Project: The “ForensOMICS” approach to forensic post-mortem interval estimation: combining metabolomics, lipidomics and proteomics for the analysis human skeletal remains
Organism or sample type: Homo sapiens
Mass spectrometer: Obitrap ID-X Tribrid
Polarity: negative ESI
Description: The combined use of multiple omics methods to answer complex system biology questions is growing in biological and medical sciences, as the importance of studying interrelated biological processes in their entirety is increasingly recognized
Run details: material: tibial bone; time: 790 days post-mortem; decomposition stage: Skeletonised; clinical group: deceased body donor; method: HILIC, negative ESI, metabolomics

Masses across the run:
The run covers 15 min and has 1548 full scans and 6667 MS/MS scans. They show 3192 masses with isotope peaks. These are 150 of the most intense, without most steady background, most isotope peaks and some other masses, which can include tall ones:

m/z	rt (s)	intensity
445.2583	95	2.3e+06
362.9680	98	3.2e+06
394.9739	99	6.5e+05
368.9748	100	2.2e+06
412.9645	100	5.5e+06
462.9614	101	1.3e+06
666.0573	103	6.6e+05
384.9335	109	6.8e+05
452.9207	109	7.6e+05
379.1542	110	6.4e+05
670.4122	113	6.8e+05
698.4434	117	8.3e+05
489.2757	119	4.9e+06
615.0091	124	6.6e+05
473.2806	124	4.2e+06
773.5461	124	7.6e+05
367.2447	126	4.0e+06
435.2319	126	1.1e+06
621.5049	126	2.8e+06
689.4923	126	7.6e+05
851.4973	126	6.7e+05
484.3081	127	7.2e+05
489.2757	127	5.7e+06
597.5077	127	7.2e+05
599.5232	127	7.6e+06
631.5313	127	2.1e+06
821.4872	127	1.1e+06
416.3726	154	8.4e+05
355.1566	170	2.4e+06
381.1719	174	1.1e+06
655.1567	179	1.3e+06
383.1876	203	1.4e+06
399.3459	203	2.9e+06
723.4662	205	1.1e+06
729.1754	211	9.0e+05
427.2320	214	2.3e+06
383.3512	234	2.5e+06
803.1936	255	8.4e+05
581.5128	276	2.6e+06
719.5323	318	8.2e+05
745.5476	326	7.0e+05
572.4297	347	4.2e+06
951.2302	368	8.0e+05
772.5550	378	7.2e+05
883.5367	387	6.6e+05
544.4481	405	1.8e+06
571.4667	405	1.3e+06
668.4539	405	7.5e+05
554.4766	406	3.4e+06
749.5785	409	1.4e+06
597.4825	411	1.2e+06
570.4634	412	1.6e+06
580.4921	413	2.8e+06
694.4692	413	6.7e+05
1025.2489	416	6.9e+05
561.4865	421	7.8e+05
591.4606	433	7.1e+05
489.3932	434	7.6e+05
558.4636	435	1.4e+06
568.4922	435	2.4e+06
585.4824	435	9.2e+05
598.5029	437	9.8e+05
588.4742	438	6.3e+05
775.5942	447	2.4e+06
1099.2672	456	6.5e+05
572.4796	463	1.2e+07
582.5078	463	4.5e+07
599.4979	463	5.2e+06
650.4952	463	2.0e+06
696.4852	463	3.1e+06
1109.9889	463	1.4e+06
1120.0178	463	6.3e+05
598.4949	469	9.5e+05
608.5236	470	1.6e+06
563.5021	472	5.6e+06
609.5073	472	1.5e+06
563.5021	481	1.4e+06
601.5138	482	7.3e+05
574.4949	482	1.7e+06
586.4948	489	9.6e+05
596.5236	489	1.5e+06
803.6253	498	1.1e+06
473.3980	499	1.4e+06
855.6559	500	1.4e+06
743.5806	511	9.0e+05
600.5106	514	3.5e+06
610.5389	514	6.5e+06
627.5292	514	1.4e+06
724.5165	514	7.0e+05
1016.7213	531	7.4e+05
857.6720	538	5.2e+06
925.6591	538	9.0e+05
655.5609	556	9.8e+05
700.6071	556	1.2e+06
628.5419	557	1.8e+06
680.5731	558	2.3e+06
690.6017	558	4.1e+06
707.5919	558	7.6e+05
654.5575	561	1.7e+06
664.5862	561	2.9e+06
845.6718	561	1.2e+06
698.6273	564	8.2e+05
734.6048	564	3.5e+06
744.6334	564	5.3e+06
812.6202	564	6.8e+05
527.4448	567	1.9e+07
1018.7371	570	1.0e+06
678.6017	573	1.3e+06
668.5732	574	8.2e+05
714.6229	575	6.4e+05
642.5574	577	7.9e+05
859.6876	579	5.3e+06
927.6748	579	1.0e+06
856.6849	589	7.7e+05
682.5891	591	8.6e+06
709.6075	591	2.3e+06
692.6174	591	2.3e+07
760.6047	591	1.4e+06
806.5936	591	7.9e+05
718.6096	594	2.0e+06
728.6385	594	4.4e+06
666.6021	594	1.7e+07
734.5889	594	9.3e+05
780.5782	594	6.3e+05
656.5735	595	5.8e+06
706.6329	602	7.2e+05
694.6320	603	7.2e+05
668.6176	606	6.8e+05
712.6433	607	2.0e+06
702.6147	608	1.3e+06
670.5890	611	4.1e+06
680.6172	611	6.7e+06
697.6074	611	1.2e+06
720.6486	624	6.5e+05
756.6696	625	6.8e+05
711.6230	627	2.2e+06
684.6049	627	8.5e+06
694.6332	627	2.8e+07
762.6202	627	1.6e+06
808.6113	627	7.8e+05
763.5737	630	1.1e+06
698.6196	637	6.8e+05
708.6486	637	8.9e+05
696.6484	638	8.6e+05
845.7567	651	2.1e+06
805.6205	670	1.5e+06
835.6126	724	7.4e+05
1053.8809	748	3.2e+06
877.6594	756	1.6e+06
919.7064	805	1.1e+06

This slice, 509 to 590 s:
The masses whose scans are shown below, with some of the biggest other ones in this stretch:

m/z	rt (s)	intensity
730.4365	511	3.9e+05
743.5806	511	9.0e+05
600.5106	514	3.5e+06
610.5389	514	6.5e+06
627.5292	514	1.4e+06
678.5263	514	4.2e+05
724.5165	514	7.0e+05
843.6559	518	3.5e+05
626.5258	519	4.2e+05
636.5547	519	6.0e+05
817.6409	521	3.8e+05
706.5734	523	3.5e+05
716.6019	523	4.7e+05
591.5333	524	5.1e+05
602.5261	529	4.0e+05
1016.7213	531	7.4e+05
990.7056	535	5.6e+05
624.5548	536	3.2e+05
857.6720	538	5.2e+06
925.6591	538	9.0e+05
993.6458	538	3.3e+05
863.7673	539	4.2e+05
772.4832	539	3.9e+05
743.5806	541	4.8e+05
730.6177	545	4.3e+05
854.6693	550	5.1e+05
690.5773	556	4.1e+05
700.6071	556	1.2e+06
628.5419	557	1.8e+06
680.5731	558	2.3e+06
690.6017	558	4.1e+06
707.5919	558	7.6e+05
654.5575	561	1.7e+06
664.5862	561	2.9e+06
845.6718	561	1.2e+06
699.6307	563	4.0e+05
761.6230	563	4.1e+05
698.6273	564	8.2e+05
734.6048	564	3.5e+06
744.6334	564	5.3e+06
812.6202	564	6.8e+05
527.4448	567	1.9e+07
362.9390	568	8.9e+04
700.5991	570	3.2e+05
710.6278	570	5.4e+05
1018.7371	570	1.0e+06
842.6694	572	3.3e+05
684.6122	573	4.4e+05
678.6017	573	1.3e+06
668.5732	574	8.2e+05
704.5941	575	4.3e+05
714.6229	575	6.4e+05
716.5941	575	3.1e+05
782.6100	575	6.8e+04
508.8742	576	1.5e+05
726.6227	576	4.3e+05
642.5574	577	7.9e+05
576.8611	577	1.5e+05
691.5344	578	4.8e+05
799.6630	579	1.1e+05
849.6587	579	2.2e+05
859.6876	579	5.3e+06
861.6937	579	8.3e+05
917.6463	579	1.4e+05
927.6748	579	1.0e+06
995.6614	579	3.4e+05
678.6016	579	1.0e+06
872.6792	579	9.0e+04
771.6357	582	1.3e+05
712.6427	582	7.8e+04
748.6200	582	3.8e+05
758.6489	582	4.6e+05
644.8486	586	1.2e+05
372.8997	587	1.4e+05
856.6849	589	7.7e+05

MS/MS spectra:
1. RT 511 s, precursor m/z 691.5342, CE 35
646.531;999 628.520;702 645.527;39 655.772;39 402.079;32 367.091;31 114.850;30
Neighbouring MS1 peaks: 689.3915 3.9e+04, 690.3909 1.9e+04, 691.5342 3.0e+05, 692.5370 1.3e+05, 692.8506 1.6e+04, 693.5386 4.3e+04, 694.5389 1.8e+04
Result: Likely inorganic or metal-containing ion. This scan alone may not settle the call. Estimated probability 0.78.

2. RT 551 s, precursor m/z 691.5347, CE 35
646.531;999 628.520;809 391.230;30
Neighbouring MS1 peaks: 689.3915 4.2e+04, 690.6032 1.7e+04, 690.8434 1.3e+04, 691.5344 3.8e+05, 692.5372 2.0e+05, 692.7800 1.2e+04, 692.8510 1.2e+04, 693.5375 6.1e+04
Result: Likely inorganic or metal-containing ion. This scan alone may not settle the call. Estimated probability 0.78.

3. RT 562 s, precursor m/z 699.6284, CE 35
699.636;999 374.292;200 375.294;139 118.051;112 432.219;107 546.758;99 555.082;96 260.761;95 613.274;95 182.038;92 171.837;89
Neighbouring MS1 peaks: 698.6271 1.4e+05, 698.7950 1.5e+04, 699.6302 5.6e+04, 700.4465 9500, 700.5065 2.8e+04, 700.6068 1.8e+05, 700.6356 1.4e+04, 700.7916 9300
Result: Ion formula probably C42H84NO6-. The selected precursor is its M+1 isotope peak.

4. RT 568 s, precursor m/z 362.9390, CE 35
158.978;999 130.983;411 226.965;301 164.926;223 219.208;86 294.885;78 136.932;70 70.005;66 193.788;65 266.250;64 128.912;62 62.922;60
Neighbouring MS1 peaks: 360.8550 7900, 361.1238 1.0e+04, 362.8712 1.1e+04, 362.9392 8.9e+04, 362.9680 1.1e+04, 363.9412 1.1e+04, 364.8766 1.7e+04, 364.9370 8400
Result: Likely inorganic or metal-containing ion. Estimated probability 0.80.

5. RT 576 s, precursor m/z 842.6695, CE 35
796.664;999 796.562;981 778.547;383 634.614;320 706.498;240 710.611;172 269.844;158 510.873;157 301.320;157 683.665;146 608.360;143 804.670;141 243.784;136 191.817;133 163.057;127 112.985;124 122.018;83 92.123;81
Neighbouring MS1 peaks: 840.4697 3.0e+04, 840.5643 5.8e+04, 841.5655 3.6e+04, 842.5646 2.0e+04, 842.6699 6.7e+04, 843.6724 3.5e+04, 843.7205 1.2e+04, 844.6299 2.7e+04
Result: Composition C48H92NO10-; not identified further. Some main peaks are unassigned, so the spectrum may be mixed.

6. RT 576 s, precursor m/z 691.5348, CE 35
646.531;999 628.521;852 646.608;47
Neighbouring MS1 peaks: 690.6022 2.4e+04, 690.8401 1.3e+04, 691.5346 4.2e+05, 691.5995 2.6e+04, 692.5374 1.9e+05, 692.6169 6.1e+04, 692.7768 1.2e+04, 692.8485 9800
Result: Formula candidates: C38H75O10-, score 0.19.

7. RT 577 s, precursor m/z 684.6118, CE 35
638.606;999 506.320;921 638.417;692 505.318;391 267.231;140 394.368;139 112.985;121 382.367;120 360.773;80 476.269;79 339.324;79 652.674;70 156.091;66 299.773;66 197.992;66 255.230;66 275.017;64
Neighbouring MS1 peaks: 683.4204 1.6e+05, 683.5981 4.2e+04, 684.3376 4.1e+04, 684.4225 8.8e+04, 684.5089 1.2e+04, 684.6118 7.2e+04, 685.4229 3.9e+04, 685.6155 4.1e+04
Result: Composition C41H82NO6-; not identified further. Some main peaks are unassigned, so the spectrum may be mixed. The spectrum may be mixed.

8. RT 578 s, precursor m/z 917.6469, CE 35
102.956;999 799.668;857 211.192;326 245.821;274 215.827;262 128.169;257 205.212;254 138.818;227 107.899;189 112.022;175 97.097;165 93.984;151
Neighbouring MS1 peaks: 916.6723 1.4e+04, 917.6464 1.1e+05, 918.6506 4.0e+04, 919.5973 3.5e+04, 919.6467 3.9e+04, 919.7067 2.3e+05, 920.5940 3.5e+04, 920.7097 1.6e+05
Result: Ion formula probably C48H96ClN2NaO8P-. This ion alone may not settle the call. Estimated probability 0.65.

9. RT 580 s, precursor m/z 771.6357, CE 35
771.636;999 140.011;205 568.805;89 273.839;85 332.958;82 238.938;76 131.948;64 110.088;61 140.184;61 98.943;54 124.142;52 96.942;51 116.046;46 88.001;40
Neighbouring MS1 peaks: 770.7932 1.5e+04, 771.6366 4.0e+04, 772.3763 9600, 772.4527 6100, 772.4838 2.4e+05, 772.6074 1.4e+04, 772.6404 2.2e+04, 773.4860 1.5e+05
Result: Ion formula probably C44H88N2O6P-. This scan alone may not settle the call.

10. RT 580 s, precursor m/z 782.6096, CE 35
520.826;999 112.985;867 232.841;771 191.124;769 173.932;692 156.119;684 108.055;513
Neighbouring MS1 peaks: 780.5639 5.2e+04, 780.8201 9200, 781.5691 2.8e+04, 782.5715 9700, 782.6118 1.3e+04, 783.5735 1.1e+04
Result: Ion formula probably C43H85NNaO9-. This ion alone may not settle the call. Some main peaks are unassigned, so the spectrum may be mixed.

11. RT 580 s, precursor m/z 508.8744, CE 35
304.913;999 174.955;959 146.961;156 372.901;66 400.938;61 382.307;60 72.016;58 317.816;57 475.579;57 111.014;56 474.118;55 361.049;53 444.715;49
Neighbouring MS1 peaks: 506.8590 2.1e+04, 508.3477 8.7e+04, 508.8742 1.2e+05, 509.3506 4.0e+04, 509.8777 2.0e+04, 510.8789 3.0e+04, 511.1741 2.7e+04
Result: Likely inorganic or metal-containing ion. Estimated probability 0.80. The spectrum may be mixed.

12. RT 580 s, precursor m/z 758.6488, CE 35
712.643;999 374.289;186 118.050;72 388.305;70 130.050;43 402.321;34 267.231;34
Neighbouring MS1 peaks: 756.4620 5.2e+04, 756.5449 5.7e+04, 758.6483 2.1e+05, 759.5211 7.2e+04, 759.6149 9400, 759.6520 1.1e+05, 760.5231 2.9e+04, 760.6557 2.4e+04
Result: Ion formula probably C44H88NO8-. Estimated probability 0.78. Class: Sphingolipids.
Annotated peaks:
  712.643 C43H86NO6-
  388.305 C21H42NO5-
  374.289 C20H40NO5-
  130.050 C5H8NO3-
  118.050 C4H8NO3-

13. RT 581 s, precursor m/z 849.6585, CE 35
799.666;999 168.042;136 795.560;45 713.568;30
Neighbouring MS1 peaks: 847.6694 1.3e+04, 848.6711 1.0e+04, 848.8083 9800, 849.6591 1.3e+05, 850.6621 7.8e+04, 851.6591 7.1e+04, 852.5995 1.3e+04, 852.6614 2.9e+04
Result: Tentatively the lipid SM 42:1;O2 (C47H95N2O6P, [M+Cl]-). Estimated probability 0.55.

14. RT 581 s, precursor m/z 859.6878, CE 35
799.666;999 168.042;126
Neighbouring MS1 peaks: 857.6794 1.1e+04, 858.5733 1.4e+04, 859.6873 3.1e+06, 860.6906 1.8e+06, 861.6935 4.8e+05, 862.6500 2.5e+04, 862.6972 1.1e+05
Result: Appears at about the same time as scan 13, and the two masses fit one molecule, C47H95N2O6P, as [M+Cl]- there and [M+HCOO]- here. The ion is then C48H96N2O8P-.
Annotated peaks:
  799.666 C46H92N2O6P-
  168.042 C4H11NO4P-

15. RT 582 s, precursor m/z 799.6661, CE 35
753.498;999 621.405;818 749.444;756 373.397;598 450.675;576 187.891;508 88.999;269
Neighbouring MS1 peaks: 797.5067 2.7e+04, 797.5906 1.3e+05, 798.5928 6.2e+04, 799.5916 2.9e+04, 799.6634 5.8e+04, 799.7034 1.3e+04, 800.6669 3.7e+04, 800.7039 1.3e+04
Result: Elutes with scan 13, which has this ion among its fragments, so it may be a piece formed before the scan. Going by this scan only: Composition C46H92N2O6P-; not identified further. This ion alone may not settle the call. Some main peaks are unassigned, so the spectrum may be mixed.

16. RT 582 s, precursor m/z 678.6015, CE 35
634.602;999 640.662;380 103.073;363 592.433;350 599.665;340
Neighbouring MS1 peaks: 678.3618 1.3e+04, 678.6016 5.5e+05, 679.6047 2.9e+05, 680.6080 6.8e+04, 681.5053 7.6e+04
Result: Likely inorganic or metal-containing ion. Estimated probability 0.65.

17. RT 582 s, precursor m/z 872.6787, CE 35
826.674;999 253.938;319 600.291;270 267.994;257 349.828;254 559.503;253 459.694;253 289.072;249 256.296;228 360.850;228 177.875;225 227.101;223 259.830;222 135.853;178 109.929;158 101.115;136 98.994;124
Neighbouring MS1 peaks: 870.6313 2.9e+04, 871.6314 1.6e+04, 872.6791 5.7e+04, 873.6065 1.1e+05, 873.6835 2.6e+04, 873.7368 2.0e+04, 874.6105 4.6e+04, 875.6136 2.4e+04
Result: Ion formula probably C49H94NO11-. This scan alone may not settle the call. Some main peaks are unassigned, so the spectrum may be mixed.

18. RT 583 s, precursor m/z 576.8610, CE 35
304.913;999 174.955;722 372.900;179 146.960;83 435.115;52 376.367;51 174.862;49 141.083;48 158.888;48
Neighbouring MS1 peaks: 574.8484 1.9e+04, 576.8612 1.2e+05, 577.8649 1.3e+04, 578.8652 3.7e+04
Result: Likely inorganic or metal-containing ion. Estimated probability 0.80.

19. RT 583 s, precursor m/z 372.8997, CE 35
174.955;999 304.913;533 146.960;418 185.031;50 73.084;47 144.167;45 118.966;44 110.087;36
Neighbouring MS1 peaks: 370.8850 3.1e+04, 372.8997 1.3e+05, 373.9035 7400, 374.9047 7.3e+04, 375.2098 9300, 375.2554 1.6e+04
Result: Likely inorganic or metal-containing ion. Estimated probability 0.80.

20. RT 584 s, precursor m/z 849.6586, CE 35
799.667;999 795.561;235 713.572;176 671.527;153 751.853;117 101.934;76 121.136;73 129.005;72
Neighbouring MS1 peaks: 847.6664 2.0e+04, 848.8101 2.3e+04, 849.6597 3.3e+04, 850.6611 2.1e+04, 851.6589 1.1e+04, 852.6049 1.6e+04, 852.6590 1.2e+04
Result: Tentatively the lipid SM 42:1;O2 (C47H95N2O6P, [M+Cl]-). This scan alone may not settle the call. Estimated probability 0.66.

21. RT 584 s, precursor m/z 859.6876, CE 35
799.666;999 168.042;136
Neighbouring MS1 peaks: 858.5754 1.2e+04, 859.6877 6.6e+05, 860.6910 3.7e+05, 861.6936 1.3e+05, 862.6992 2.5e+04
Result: Elutes with scan 13, and the two masses fit one molecule, C47H95N2O6P, as [M+Cl]- there and [M+HCOO]- here. Probably SM 42:1;O2, C47H95N2O6P, as [M+HCOO]-. Estimated probability 0.74.
Annotated peaks:
  799.666 C46H92N2O6P-
  168.042 C4H11NO4P-

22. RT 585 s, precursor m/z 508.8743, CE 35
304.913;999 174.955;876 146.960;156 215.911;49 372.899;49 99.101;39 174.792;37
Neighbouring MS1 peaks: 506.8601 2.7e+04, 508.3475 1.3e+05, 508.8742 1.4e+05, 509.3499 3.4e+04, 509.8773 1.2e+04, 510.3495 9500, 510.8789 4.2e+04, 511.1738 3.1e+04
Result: Likely inorganic or metal-containing ion. Estimated probability 0.80. The spectrum may be mixed.

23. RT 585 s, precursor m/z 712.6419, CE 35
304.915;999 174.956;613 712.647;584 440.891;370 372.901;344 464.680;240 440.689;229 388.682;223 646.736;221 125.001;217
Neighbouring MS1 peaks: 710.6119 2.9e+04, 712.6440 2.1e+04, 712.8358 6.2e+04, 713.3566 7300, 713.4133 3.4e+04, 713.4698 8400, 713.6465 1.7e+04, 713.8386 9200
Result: Elutes with scan 12, and together they fit one molecule, C43H87NO6, as [M+HCOO]- there and [M-H]- here. That would make the ion C43H86NO6-.

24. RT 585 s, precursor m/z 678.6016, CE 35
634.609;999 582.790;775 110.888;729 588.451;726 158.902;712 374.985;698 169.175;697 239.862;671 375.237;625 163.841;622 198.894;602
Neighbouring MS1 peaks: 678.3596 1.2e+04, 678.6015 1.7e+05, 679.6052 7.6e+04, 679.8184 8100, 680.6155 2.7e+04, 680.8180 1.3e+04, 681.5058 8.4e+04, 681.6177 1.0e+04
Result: Ion formula probably C42H80NO5-. This scan alone may not settle the call. Some main peaks are unassigned, so the spectrum may be mixed.

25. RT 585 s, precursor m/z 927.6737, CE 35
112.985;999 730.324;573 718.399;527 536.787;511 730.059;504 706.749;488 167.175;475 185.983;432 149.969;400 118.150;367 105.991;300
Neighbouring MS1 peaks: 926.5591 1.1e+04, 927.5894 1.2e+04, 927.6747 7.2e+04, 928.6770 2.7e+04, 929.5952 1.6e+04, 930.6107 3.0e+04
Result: Appears at about the same time as scan 21, and the two masses fit one molecule, C47H95N2O6P, as [M+HCOO]- there and [M+HCOO+HCOONa]- here. That would make the ion C49H97N2NaO10P-.

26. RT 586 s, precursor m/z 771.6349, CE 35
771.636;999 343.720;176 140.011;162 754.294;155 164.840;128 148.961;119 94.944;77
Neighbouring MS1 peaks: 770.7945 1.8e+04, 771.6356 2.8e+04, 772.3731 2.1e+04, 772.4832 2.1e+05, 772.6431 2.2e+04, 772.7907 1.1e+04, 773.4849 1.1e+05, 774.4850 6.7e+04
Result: Ion formula probably C44H88N2O6P-. This scan alone may not settle the call.

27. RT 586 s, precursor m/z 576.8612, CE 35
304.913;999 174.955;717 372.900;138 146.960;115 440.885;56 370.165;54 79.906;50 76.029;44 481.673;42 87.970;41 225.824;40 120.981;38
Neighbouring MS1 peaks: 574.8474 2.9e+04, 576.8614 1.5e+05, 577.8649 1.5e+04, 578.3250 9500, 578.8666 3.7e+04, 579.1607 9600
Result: Likely inorganic or metal-containing ion. Estimated probability 0.80.

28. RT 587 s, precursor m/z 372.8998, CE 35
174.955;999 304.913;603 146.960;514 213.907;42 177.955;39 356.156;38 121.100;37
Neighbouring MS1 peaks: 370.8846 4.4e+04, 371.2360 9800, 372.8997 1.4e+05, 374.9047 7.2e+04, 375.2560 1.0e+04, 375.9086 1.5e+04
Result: Likely inorganic or metal-containing ion. Estimated probability 0.80.

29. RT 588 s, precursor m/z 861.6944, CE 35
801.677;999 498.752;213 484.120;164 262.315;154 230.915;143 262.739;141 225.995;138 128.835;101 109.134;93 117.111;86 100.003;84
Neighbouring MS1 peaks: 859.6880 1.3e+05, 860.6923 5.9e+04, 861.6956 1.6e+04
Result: Ion formula probably C48H96N2O8P-. The selected precursor is its M+2 isotope peak.

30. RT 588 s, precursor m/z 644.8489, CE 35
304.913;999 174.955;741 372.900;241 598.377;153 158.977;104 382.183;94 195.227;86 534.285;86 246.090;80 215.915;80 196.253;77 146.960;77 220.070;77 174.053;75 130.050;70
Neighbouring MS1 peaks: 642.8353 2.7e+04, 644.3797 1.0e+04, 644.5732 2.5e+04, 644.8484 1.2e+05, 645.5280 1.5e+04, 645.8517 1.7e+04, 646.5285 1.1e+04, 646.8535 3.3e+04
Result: Likely inorganic or metal-containing ion. Estimated probability 0.80.

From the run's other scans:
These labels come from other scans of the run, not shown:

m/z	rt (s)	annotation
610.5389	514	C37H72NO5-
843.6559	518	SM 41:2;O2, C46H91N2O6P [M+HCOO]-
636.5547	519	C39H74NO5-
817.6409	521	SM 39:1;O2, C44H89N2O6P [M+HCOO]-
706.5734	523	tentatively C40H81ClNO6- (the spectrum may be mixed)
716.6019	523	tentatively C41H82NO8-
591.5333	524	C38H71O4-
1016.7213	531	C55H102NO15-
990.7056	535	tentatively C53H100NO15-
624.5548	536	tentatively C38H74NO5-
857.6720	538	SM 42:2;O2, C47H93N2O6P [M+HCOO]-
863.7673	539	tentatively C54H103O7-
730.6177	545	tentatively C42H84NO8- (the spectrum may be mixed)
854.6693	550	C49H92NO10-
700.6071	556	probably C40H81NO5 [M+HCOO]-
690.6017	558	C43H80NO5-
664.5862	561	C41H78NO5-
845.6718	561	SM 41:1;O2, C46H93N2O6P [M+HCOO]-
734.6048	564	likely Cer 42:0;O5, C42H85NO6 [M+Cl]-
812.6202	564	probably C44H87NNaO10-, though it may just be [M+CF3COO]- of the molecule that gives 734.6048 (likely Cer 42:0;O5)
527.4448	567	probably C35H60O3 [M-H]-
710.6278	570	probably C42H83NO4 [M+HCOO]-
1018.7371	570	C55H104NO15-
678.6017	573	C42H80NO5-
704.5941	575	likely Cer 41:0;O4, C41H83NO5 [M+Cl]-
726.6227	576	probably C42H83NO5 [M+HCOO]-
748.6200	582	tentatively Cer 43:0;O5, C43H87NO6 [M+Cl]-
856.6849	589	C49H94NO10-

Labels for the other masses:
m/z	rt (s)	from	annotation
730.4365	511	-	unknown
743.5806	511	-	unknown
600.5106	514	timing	probably [M+Cl]- of the molecule that gives 610.5389 (C36H71NO3)
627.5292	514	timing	probably [M+NO3]- of the molecule that gives 610.5389 (C36H71NO3)
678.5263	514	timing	probably [M+HCOO+HCOONa]- of the molecule that gives 610.5389 (C36H71NO3)
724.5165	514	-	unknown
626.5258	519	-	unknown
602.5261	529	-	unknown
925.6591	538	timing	probably [M+HCOO+HCOONa]- of the molecule that gives 857.6720 (SM 42:2;O2)
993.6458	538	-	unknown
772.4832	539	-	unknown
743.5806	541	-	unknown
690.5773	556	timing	probably [M+Cl]- of the molecule that gives 700.6071 (C40H81NO5)
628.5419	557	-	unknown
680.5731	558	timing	probably [M+Cl]- of the molecule that gives 690.6017 (C42H79NO3)
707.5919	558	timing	probably [M+NO3]- of the molecule that gives 690.6017 (C42H79NO3)
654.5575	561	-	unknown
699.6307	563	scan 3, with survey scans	probably an isotope peak of 698.6273
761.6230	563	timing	probably [M+NO3]- of the molecule that gives 734.6048 (likely Cer 42:0;O5)
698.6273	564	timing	probably [M-H]- of the molecule that gives 734.6048 (likely Cer 42:0;O5)
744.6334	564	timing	probably [M+HCOO]- of the molecule that gives 734.6048 (likely Cer 42:0;O5)
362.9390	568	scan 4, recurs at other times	probably an inorganic or metal-containing ion (perhaps background, or a peak's tail)
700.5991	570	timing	probably [M+Cl]- of the molecule that gives 710.6278 (C42H83NO4)
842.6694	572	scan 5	probably C48H92NO10- (the spectrum may be mixed)
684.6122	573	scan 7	probably C41H82NO6- (the spectrum may be mixed)
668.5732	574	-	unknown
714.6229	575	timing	probably [M+HCOO]- of the molecule that gives 704.5941 (likely Cer 41:0;O4)
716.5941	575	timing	probably [M+Cl]- of the molecule that gives 726.6227 (C42H83NO5)
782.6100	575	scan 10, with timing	tentatively C43H85NNaO9- (the spectrum may be mixed), though it may just be [M+CF3COO]- of the molecule that gives 704.5941 (likely Cer 41:0;O4)
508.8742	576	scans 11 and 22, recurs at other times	probably an inorganic or metal-containing ion (perhaps background, or a peak's tail)
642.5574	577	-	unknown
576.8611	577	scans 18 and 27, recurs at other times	probably an inorganic or metal-containing ion (perhaps background, or a peak's tail)
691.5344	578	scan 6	unknown
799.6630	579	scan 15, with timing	C46H92N2O6P-, probably an in-source fragment of the molecule that gives 859.6876 (likely SM 42:1;O2)
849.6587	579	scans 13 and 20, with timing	probably [M+Cl]- of the molecule that gives 859.6876 (likely SM 42:1;O2)
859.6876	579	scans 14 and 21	likely SM 42:1;O2, C47H95N2O6P [M+HCOO]-
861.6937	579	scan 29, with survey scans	probably an isotope peak of 859.6876
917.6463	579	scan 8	tentatively C48H96ClN2NaO8P-
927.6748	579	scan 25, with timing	probably [M+HCOO+HCOONa]- of the molecule that gives 859.6876 (likely SM 42:1;O2)
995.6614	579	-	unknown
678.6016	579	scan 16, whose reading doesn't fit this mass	unknown
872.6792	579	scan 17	tentatively C49H94NO11- (the spectrum may be mixed)
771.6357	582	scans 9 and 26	tentatively C44H88N2O6P-
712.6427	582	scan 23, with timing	probably [M-H]- of the molecule that gives 748.6200 (tentatively Cer 43:0;O5)
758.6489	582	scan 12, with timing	probably [M+HCOO]- of the molecule that gives 748.6200 (tentatively Cer 43:0;O5)
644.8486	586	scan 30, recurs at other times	probably an inorganic or metal-containing ion (perhaps background, or a peak's tail)
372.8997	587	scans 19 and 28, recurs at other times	probably an inorganic or metal-containing ion (perhaps background, or a peak's tail)

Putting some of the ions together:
- At 514 s, 4 masses probably come from one molecule, C36H71NO3: 610.5389 [M+HCOO]-, 600.5106 [M+Cl]-, 627.5292 [M+NO3]- and 678.5263 [M+HCOO+HCOONa]-.
- At 538 s, 2 masses probably come from one molecule, SM 42:2;O2 (C47H93N2O6P): 857.6720 [M+HCOO]- and 925.6591 [M+HCOO+HCOONa]-.
- At 556 s, 2 masses probably come from one molecule, C40H81NO5: 700.6071 [M+HCOO]- and 690.5773 [M+Cl]-.
- At 558 s, 3 masses probably come from one molecule, C42H79NO3: 690.6017 [M+HCOO]-, 680.5731 [M+Cl]- and 707.5919 [M+NO3]-.
- At 564 s, 4 masses probably come from one molecule, likely Cer 42:0;O5 (C42H85NO6): 734.6048 [M+Cl]-, 698.6273 [M-H]-, 744.6334 [M+HCOO]- and 761.6230 [M+NO3]-.
- At 570 s, 2 masses probably come from one molecule, C42H83NO4: 710.6278 [M+HCOO]- and 700.5991 [M+Cl]-.
- At 575 s, 2 masses probably come from one molecule, likely Cer 41:0;O4 (C41H83NO5): 704.5941 [M+Cl]- and 714.6229 [M+HCOO]-.
- At 576 s, 2 masses probably come from one molecule, C42H83NO5: 726.6227 [M+HCOO]- and 716.5941 [M+Cl]-.
- At 579 s, 4 masses probably come from one molecule, likely SM 42:1;O2 (C47H95N2O6P): 859.6876 [M+HCOO]-, 849.6587 [M+Cl]-, 927.6748 [M+HCOO+HCOONa]- and 799.6630 fragment.
- At 582 s, 3 masses probably come from one molecule, tentatively Cer 43:0;O5 (C43H87NO6): 748.6200 [M+Cl]-, 712.6427 [M-H]- and 758.6489 [M+HCOO]-.